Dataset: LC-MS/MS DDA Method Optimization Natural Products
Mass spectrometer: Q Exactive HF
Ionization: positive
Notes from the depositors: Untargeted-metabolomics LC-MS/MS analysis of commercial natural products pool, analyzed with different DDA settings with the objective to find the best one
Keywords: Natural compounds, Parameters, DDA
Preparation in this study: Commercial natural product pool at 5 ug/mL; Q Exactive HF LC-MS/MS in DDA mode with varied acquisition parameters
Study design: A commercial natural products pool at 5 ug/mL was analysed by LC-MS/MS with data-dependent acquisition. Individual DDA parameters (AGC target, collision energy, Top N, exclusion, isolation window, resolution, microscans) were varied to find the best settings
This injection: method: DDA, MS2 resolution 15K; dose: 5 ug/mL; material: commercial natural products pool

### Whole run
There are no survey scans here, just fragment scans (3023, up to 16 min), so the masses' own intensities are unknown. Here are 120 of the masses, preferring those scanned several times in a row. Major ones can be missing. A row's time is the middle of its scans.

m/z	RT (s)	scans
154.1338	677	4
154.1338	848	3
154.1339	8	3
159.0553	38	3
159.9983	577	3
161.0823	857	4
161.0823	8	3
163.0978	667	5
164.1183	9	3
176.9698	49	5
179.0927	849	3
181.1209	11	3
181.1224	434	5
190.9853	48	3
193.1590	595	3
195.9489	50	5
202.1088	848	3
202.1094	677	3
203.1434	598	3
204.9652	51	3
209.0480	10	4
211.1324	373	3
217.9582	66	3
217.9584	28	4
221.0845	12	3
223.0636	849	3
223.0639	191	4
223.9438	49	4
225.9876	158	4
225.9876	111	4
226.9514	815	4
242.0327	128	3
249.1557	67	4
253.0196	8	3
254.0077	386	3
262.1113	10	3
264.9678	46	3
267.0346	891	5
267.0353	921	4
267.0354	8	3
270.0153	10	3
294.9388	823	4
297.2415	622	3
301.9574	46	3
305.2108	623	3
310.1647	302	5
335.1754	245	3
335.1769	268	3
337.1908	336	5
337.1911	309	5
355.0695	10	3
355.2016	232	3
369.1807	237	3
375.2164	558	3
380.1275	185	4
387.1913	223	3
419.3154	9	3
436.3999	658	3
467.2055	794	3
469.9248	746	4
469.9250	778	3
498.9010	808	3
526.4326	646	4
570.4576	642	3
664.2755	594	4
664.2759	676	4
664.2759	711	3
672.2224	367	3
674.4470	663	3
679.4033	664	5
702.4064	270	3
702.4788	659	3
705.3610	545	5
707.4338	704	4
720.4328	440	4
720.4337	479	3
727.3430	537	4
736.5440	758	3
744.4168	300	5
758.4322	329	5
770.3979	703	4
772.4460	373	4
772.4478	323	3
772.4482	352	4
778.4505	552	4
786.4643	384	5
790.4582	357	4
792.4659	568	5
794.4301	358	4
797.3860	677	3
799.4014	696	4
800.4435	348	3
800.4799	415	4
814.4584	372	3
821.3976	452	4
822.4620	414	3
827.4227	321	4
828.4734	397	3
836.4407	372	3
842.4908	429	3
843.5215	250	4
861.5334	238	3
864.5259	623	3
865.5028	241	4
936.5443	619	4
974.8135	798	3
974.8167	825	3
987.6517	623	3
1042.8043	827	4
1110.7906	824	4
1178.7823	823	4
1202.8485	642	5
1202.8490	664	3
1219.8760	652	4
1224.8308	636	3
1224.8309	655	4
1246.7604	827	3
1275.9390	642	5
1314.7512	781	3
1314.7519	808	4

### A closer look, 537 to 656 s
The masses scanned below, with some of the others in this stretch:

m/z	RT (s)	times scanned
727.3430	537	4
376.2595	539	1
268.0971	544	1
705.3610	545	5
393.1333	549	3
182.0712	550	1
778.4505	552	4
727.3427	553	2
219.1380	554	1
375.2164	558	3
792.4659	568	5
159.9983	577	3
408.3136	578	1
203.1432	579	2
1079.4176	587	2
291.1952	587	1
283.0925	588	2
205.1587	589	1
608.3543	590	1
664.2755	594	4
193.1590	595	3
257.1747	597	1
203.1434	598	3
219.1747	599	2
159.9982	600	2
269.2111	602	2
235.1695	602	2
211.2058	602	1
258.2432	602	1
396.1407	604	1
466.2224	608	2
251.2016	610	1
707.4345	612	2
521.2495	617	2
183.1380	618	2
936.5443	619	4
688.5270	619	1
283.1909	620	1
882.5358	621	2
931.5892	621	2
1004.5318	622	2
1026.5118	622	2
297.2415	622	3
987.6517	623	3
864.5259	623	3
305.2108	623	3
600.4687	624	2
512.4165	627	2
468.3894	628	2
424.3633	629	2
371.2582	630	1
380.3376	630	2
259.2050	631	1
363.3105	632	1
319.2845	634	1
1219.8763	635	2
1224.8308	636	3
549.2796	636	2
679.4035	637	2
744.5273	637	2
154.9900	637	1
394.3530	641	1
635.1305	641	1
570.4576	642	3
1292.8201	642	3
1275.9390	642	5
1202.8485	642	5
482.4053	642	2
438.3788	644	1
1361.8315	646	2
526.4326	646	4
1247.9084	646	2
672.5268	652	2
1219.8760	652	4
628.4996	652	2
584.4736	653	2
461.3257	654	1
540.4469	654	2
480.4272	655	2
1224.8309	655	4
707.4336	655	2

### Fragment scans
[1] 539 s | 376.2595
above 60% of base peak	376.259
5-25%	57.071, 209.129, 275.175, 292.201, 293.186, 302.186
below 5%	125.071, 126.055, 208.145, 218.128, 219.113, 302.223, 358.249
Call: The ion is C21H34N3O3+.
Annotated peaks: 376.259 C21H34N3O3+ (precursor) | 358.249 C21H32N3O2+ | 302.223 C18H28N3O+ | 302.186 C17H24N3O2+ | 293.186 C16H25N2O3+ | 292.201 C16H26N3O2+ | 275.175 C16H23N2O2+ | 219.113 C12H15N2O2+ | 218.128 C12H16N3O+ | 209.129 C11H17N2O2+ | 208.145 C11H18N3O+ | 126.055 C6H8NO2+ | 125.071 C6H9N2O+ | 57.071 C4H9+

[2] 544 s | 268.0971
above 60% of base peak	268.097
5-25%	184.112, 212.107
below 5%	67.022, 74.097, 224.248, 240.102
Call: The ion is C16H14NO3+. Likely class: Coumarins and derivatives.
Annotated peaks: 268.097 C16H14NO3+ (precursor) | 240.102 C15H14NO2+ | 212.107 C14H14NO+ | 184.112 C13H14N+

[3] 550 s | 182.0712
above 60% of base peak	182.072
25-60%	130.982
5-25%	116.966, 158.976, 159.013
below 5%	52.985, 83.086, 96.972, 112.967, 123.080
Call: Likely inorganic or metal-containing ion.

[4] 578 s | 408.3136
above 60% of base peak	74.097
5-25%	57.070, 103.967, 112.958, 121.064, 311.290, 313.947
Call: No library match. No formula scored well. By mass alone: 74.097 C4H12N+, 57.070 C4H9+.

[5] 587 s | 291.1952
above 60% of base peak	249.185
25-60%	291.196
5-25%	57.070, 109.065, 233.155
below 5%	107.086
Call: The ion is C18H27O3+.
Annotated peaks: 291.196 C18H27O3+ (precursor) | 249.185 C16H25O2+ | 233.155 C15H21O2+ | 109.065 C7H9O+ | 107.086 C8H11+ | 57.070 C4H9+

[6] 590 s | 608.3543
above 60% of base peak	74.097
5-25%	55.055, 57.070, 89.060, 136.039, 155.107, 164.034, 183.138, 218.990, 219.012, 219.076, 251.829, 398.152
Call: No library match. No formula scored well. By mass alone: 155.107 C9H15O2+, 89.060 C4H9O2+, 74.097 C4H12N+, 57.070 C4H9+, 55.055 C4H7+.

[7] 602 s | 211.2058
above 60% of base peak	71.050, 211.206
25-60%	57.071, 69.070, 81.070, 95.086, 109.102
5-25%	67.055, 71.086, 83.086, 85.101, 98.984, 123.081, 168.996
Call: The ion is C14H27O+.
Annotated peaks: 211.206 C14H27O+ (precursor) | 109.102 C8H13+ | 95.086 C7H11+ | 85.101 C6H13+ | 83.086 C6H11+ | 81.070 C6H9+ | 71.086 C5H11+ | 71.050 C4H7O+ | 69.070 C5H9+ | 67.055 C5H7+ | 57.071 C4H9+

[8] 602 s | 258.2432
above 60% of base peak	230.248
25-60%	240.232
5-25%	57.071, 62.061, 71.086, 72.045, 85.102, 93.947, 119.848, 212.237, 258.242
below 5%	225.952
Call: Likely formula C15H31NO2 ([M+H]+, ion C15H32NO2+).
Possible structures for C15H31NO2 [M+H]+ (probability): 20% CCCCCCCCCCCCN(C=O)CCO (in silico) | 80% not listed
Annotated peaks: 258.242 C15H32NO2+ (precursor) | 240.232 C15H30NO+ | 230.248 C14H32NO+ | 212.237 C14H30N+ | 85.102 C6H13+ | 72.045 C3H6NO+ | 71.086 C5H11+ | 62.061 C2H8NO+ | 57.071 C4H9+

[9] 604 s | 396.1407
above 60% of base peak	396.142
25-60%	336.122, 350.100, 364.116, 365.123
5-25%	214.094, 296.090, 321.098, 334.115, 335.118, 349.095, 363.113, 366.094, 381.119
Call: Tentative composition C20H23NNaO6+.
Annotated peaks: 396.142 C20H23NNaO6+ (precursor) | 381.119 C19H20NNaO6+• | 366.094 C18H17NNaO6+ | 365.123 C19H20NNaO5+• | 364.116 C19H19NNaO5+ | 350.100 C18H17NNaO5+ | 336.122 C18H19NNaO4+ | 321.098 C17H16NNaO4+• | 296.090 C15H15NNaO4+

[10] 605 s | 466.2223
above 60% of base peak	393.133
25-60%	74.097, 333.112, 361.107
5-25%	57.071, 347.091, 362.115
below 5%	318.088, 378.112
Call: Likely formula C27H31NO6 ([M+H]+, ion C27H32NO6+).
Annotated peaks: 393.133 C23H21O6+ | 362.115 C22H18O5+• | 333.112 C21H17O4+ | 74.097 C4H12N+ | 57.071 C4H9+

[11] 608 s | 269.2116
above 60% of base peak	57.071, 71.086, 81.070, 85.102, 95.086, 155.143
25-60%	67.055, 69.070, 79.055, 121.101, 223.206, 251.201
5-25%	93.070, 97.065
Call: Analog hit: 8-hydroxy-8-(3-octyloxiran-2-yl)octanoic acid | CCCCCCCCC1OC1C(O)CCCCCCC(=O)O | [M+H-H2O]+ | delta -28.0313 | -C2H4. Ion formula C16H29O3+. Treat the relationship as a lead only.
Annotated peaks: 251.201 C16H27O2+ | 223.206 C15H27O+ | 155.143 C10H19O+ | 121.101 C9H13+ | 97.065 C6H9O+ | 95.086 C7H11+ | 93.070 C7H9+ | 85.102 C6H13+ | 81.070 C6H9+ | 79.055 C6H7+ | 71.086 C5H11+ | 69.070 C5H9+ | 67.055 C5H7+ | 57.071 C4H9+

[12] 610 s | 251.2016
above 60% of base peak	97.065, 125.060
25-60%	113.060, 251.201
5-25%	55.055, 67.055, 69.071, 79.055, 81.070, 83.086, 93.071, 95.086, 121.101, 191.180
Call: The ion is C16H27O2+.
Annotated peaks: 251.201 C16H27O2+ (precursor) | 191.180 C14H23+ | 125.060 C7H9O2+ | 121.101 C9H13+ | 113.060 C6H9O2+ | 97.065 C6H9O+ | 95.086 C7H11+ | 93.071 C7H9+ | 83.086 C6H11+ | 81.070 C6H9+ | 79.055 C6H7+ | 69.071 C5H9+ | 67.055 C5H7+ | 55.055 C4H7+

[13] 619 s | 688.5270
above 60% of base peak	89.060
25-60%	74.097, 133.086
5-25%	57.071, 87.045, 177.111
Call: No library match. No formula scored well. By mass alone: 133.086 C6H13O3+, 89.060 C4H9O2+, 87.045 C4H7O2+, 74.097 C4H12N+, 57.071 C4H9+. Possible markers: 133.086 (polyethylene glycol unit), 89.060 (polyethylene glycol unit).

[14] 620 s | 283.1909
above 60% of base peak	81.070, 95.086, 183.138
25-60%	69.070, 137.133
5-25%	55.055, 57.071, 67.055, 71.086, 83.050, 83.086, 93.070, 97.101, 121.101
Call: Likely formula C16H26O4 ([M+H]+, ion C16H27O4+).
Annotated peaks: 183.138 C11H19O2+ | 137.133 C10H17+ | 121.101 C9H13+ | 97.101 C7H13+ | 95.086 C7H11+ | 93.070 C7H9+ | 83.086 C6H11+ | 83.050 C5H7O+ | 81.070 C6H9+ | 71.086 C5H11+ | 69.070 C5H9+ | 67.055 C5H7+ | 57.071 C4H9+ | 55.055 C4H7+

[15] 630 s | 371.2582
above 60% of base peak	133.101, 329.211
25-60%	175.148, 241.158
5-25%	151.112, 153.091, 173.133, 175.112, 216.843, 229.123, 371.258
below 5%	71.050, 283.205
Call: The ion is C24H35O3+.
Annotated peaks: 371.258 C24H35O3+ (precursor) | 329.211 C21H29O3+ | 283.205 C20H27O+ | 241.158 C17H21O+ | 229.123 C15H17O2+ | 175.148 C13H19+ | 175.112 C12H15O+ | 173.133 C13H17+ | 153.091 C9H13O2+ | 151.112 C10H15O+ | 133.101 C10H13+ | 71.050 C4H7O+

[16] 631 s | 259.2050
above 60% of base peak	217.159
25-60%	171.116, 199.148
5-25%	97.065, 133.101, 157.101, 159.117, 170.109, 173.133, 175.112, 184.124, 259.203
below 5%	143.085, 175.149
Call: The ion is C18H27O+.
Annotated peaks: 217.159 C15H21O+ | 199.148 C15H19+ | 184.124 C14H16+• | 175.149 C13H19+ | 175.112 C12H15O+ | 173.133 C13H17+ | 171.116 C13H15+ | 159.117 C12H15+ | 157.101 C12H13+ | 143.085 C11H11+ | 133.101 C10H13+ | 97.065 C6H9O+

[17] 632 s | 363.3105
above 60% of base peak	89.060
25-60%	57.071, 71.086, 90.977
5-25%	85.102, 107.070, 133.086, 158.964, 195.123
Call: [M+H]+ of C20H42O5. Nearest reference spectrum 3,6,9,12-Tetraoxatetracosan-1-ol, CCCCCCCCCCCCOCCOCCOCCOCCO; the fit is partial, so an isomer is as likely. Chain isomers are possible.
Annotated peaks: 195.123 C8H19O5+ | 107.070 C4H11O3+ | 85.102 C6H13+ | 71.086 C5H11+ | 57.071 C4H9+

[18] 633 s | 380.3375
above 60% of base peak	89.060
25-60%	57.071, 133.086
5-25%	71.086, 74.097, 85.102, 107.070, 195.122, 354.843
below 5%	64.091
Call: Comes out with scan 17, and the two masses fit one molecule, C20H42O5, as [M+H]+ there and [M+NH4]+ here. [M+NH4]+ of C20H42O5; probably 3,6,9,12-Tetraoxatetracosan-1-ol, CCCCCCCCCCCCOCCOCCOCCOCCO or a near isomer. Likely class: Organooxygen compounds.
Annotated peaks: 195.122 C8H19O5+ | 107.070 C4H11O3+ | 85.102 C6H13+ | 71.086 C5H11+ | 57.071 C4H9+

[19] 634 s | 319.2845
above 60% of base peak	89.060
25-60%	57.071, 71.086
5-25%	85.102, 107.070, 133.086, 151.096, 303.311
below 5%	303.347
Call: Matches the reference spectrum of Triethylene Glycol Monododecyl Ether. Formula C18H38O4, ion [M+H]+, structure CCCCCCCCCCCCOCCOCCOCCO. The spectrum does not place double bonds or branches.
Annotated peaks: 151.096 C6H15O4+ | 107.070 C4H11O3+ | 85.102 C6H13+ | 71.086 C5H11+ | 57.071 C4H9+

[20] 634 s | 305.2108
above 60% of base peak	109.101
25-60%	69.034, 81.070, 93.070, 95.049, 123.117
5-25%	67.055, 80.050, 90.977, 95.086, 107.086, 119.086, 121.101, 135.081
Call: Likely formula C19H28O3 ([M+H]+, ion C19H29O3+).
Annotated peaks: 135.081 C9H11O+ | 123.117 C9H15+ | 121.101 C9H13+ | 119.086 C9H11+ | 109.101 C8H13+ | 107.086 C8H11+ | 95.086 C7H11+ | 95.049 C6H7O+ | 93.070 C7H9+ | 81.070 C6H9+ | 69.034 C4H5O+ | 67.055 C5H7+

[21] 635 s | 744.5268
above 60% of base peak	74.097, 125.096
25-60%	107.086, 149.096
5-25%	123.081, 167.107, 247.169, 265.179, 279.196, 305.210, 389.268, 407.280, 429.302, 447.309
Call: The ion is C40H74NO11+.
Annotated peaks: 407.280 C24H39O5+ | 305.210 C19H29O3+ | 279.196 C17H27O3+ | 265.179 C16H25O3+ | 247.169 C16H23O2+ | 167.107 C10H15O2+ | 149.096 C10H13O+ | 125.096 C8H13O+ | 123.081 C8H11O+ | 107.086 C8H11+

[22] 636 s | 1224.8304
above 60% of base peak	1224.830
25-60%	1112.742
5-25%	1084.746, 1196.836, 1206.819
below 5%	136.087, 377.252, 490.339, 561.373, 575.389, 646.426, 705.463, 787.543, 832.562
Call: The ion is C62H111N11NaO12+.
Annotated peaks: 1224.830 C62H111N11NaO12+ (precursor) | 1206.819 C62H109N11NaO11+ | 1196.836 C61H111N11NaO11+ | 136.087 C7H10N3+

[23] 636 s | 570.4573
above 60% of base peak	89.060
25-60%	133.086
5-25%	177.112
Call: Likely formula C29H60O9 ([M+NH4]+, ion C29H64NO9+). Likely class: Organooxygen compounds.
Possible structures for C29H60O9 [M+NH4]+ (probability): 26% CCCCCCCCCCCC(C)OCCOCCOCCOCCOCCOCCOCCOCCO | 14% CCCCCCCCCCCCCOCCOCCOCCOCCOCCOCCOCCOCCO | 4% CCCCCCCCCCC(CC)OCCOCCOCCOCCOCCOCCOCCOCCO (in silico) | 3% CCCCCCC(CCCCCC)OCCOCCOCCOCCOCCOCCOCCOCCO (in silico) | 53% not listed
Annotated peaks: 177.112 C8H17O4+ | 133.086 C6H13O3+ | 89.060 C4H9O2+

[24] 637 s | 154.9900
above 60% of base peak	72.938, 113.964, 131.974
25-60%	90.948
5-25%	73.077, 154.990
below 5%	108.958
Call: Likely inorganic or metal-containing ion.

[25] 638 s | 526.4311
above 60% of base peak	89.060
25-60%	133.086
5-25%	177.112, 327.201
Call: Likely formula C27H56O8 ([M+NH4]+, ion C27H60NO8+).
Possible structures for C27H56O8 [M+NH4]+ (probability): 19% CCCCCCCCCCCCCOCCOCCOCCOCCOCCOCCOCCO | 10% CCCCCCCCCCCC(C)OCCOCCOCCOCCOCCOCCOCCO (in silico) | 71% not listed
Annotated peaks: 327.201 C14H31O8+

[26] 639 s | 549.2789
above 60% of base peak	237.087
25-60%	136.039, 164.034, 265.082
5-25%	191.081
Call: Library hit: Antimycin A; C28H40N2O9; [M+H]+; c1cc(NC=O)c(O)c(C(=O)NC2C(=O)OC(C)C(OC(=O)CC(C)C)C(CCCCCC)C(=O)OC2C)c1.
Annotated peaks: 265.082 C12H13N2O5+ | 237.087 C11H13N2O4+ | 191.081 C10H11N2O2+ | 164.034 C8H6NO3+ | 136.039 C7H6NO2+

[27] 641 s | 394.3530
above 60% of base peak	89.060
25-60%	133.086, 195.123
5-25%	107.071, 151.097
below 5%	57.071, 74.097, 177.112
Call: Likely formula C21H44O5 ([M+NH4]+, ion C21H48NO5+).
Possible structures for C21H44O5 [M+NH4]+ (probability): 13% 2-[2-[2-(2-tridecoxyethoxy)ethoxy]ethoxy]ethanol, CCCCCCCCCCCCCOCCOCCOCCOCCO | 6% 2-[2-[2-(2-tridecan-7-yloxyethoxy)ethoxy]ethoxy]ethanol, CCCCCCC(CCCCCC)OCCOCCOCCOCCO | 4% CCCCCCCCCCCC(C)OCCOCCOCCOCCO (in silico) | 77% not listed
Annotated peaks: 195.123 C8H19O5+ | 151.097 C6H15O4+ | 107.071 C4H11O3+ | 57.071 C4H9+

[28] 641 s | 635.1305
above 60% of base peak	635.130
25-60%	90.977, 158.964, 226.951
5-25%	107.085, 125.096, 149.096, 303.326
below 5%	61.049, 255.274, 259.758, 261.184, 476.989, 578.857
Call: Likely inorganic or metal-containing ion.

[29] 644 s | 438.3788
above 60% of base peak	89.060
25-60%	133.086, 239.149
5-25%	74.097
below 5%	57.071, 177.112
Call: The ion is C23H52NO6+.
Annotated peaks: 239.149 C10H23O6+ | 57.071 C4H9+

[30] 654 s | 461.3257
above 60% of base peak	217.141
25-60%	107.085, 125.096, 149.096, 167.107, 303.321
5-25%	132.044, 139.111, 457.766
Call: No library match. No formula scored well. By mass alone: 125.096 C8H13O+, 107.085 C8H11+.

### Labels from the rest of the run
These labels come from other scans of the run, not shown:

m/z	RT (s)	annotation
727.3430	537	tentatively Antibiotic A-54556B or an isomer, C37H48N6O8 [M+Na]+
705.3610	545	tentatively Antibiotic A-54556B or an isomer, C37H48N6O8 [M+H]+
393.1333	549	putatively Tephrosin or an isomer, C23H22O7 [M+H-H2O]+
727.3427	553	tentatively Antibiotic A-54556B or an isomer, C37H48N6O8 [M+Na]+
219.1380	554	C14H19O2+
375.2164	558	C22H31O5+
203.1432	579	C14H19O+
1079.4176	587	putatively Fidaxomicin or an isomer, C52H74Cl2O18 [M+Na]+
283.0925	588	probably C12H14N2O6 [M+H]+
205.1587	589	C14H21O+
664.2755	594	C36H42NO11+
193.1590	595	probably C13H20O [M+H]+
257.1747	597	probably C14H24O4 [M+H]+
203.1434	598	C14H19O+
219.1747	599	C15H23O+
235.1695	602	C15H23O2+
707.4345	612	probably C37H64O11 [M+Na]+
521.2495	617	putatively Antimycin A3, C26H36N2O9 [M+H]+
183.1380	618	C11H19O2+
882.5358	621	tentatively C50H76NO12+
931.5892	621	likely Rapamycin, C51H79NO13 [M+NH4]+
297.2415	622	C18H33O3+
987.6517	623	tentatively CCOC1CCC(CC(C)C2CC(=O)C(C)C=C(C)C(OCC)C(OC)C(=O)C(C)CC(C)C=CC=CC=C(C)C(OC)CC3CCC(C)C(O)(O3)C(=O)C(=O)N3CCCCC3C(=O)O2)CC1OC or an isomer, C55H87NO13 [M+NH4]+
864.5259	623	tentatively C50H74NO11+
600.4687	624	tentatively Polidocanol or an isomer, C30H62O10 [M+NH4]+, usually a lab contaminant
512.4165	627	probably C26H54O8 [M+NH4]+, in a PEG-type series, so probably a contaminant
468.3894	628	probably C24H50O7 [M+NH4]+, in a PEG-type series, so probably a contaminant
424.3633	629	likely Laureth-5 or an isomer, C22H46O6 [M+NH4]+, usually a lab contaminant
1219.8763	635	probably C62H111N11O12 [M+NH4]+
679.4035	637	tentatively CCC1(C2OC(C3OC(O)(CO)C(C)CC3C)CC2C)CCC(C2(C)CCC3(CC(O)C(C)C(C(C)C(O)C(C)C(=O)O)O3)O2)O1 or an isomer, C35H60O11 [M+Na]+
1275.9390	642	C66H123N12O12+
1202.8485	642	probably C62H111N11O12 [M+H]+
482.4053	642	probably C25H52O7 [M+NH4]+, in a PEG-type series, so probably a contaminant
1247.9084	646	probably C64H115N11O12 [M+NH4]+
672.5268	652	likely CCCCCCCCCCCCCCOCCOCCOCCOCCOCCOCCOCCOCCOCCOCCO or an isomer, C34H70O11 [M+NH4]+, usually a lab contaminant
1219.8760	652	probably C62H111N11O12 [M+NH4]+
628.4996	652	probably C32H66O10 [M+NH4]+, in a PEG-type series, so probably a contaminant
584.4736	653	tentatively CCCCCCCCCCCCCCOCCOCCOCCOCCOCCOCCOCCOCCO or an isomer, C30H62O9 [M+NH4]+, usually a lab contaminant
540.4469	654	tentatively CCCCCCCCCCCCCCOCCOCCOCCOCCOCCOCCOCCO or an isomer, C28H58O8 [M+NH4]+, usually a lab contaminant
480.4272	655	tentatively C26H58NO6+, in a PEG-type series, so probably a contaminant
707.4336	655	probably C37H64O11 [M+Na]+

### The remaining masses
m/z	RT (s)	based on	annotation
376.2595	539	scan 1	C21H34N3O3+
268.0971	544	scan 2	C16H14NO3+
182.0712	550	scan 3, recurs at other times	probably an inorganic or metal-containing ion (perhaps background, or a peak's tail)
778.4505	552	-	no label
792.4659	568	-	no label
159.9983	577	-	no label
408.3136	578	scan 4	no label
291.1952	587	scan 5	C18H27O3+
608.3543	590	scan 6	no label
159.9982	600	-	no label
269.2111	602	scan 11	C16H29O3+
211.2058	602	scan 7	C14H27O+
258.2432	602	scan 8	probably C15H31NO2 [M+H]+
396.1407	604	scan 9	tentatively C20H23NNaO6+
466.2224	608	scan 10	probably C27H31NO6 [M+H]+
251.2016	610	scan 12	C16H27O2+
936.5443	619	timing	probably [M+Na]+ of the molecule that gives 931.5892 (likely Rapamycin)
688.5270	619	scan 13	no label
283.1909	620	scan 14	probably C16H26O4 [M+H]+
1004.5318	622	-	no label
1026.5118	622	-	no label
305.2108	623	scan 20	probably C19H28O3 [M+H]+
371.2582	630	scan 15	C24H35O3+
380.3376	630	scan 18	likely 3,6,9,12-Tetraoxatetracosan-1-ol or an isomer, C20H42O5 [M+NH4]+, usually a lab contaminant
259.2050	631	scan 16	C18H27O+
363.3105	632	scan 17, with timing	probably [M+H]+ of the molecule that gives 380.3376 (likely 3,6,9,12-Tetraoxatetracosan-1-ol or an isomer), usually a lab contaminant
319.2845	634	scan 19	putatively Triethylene Glycol Monododecyl Ether or an isomer, C18H38O4 [M+H]+, usually a lab contaminant
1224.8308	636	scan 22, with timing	probably [M+Na]+ of the molecule that gives 1219.8763 (C62H111N11O12)
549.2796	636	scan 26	putatively Antimycin A, C28H40N2O9 [M+H]+
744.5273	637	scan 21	C40H74NO11+
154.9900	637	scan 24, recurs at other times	probably an inorganic or metal-containing ion (perhaps background, or a peak's tail)
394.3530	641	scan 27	probably C21H44O5 [M+NH4]+, in a PEG-type series, so probably a contaminant
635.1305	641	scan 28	probably an inorganic or metal-containing ion
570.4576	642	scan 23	probably C29H60O9 [M+NH4]+, in a PEG-type series, so probably a contaminant
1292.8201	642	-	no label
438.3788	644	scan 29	C23H52NO6+, in a PEG-type series, so probably a contaminant
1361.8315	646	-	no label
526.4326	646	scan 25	probably C27H56O8 [M+NH4]+, in a PEG-type series, so probably a contaminant
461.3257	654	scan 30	no label
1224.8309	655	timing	probably [M+Na]+ of the molecule that gives 1219.8760 (C62H111N11O12)

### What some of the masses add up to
- At 621 s, 2 masses probably come from one molecule, likely Rapamycin (C51H79NO13): 931.5892 [M+NH4]+ and 936.5443 [M+Na]+.
- At 630 s, 2 masses probably come from one molecule, likely 3,6,9,12-Tetraoxatetracosan-1-ol or an isomer (C20H42O5), usually a lab contaminant: 380.3376 [M+NH4]+ and 363.3105 [M+H]+.
- At 635 s, 2 masses probably come from one molecule, C62H111N11O12: 1219.8763 [M+NH4]+ and 1224.8308 [M+Na]+.
- At 652 s, 2 masses probably come from one molecule, C62H111N11O12: 1219.8760 [M+NH4]+ and 1224.8309 [M+Na]+.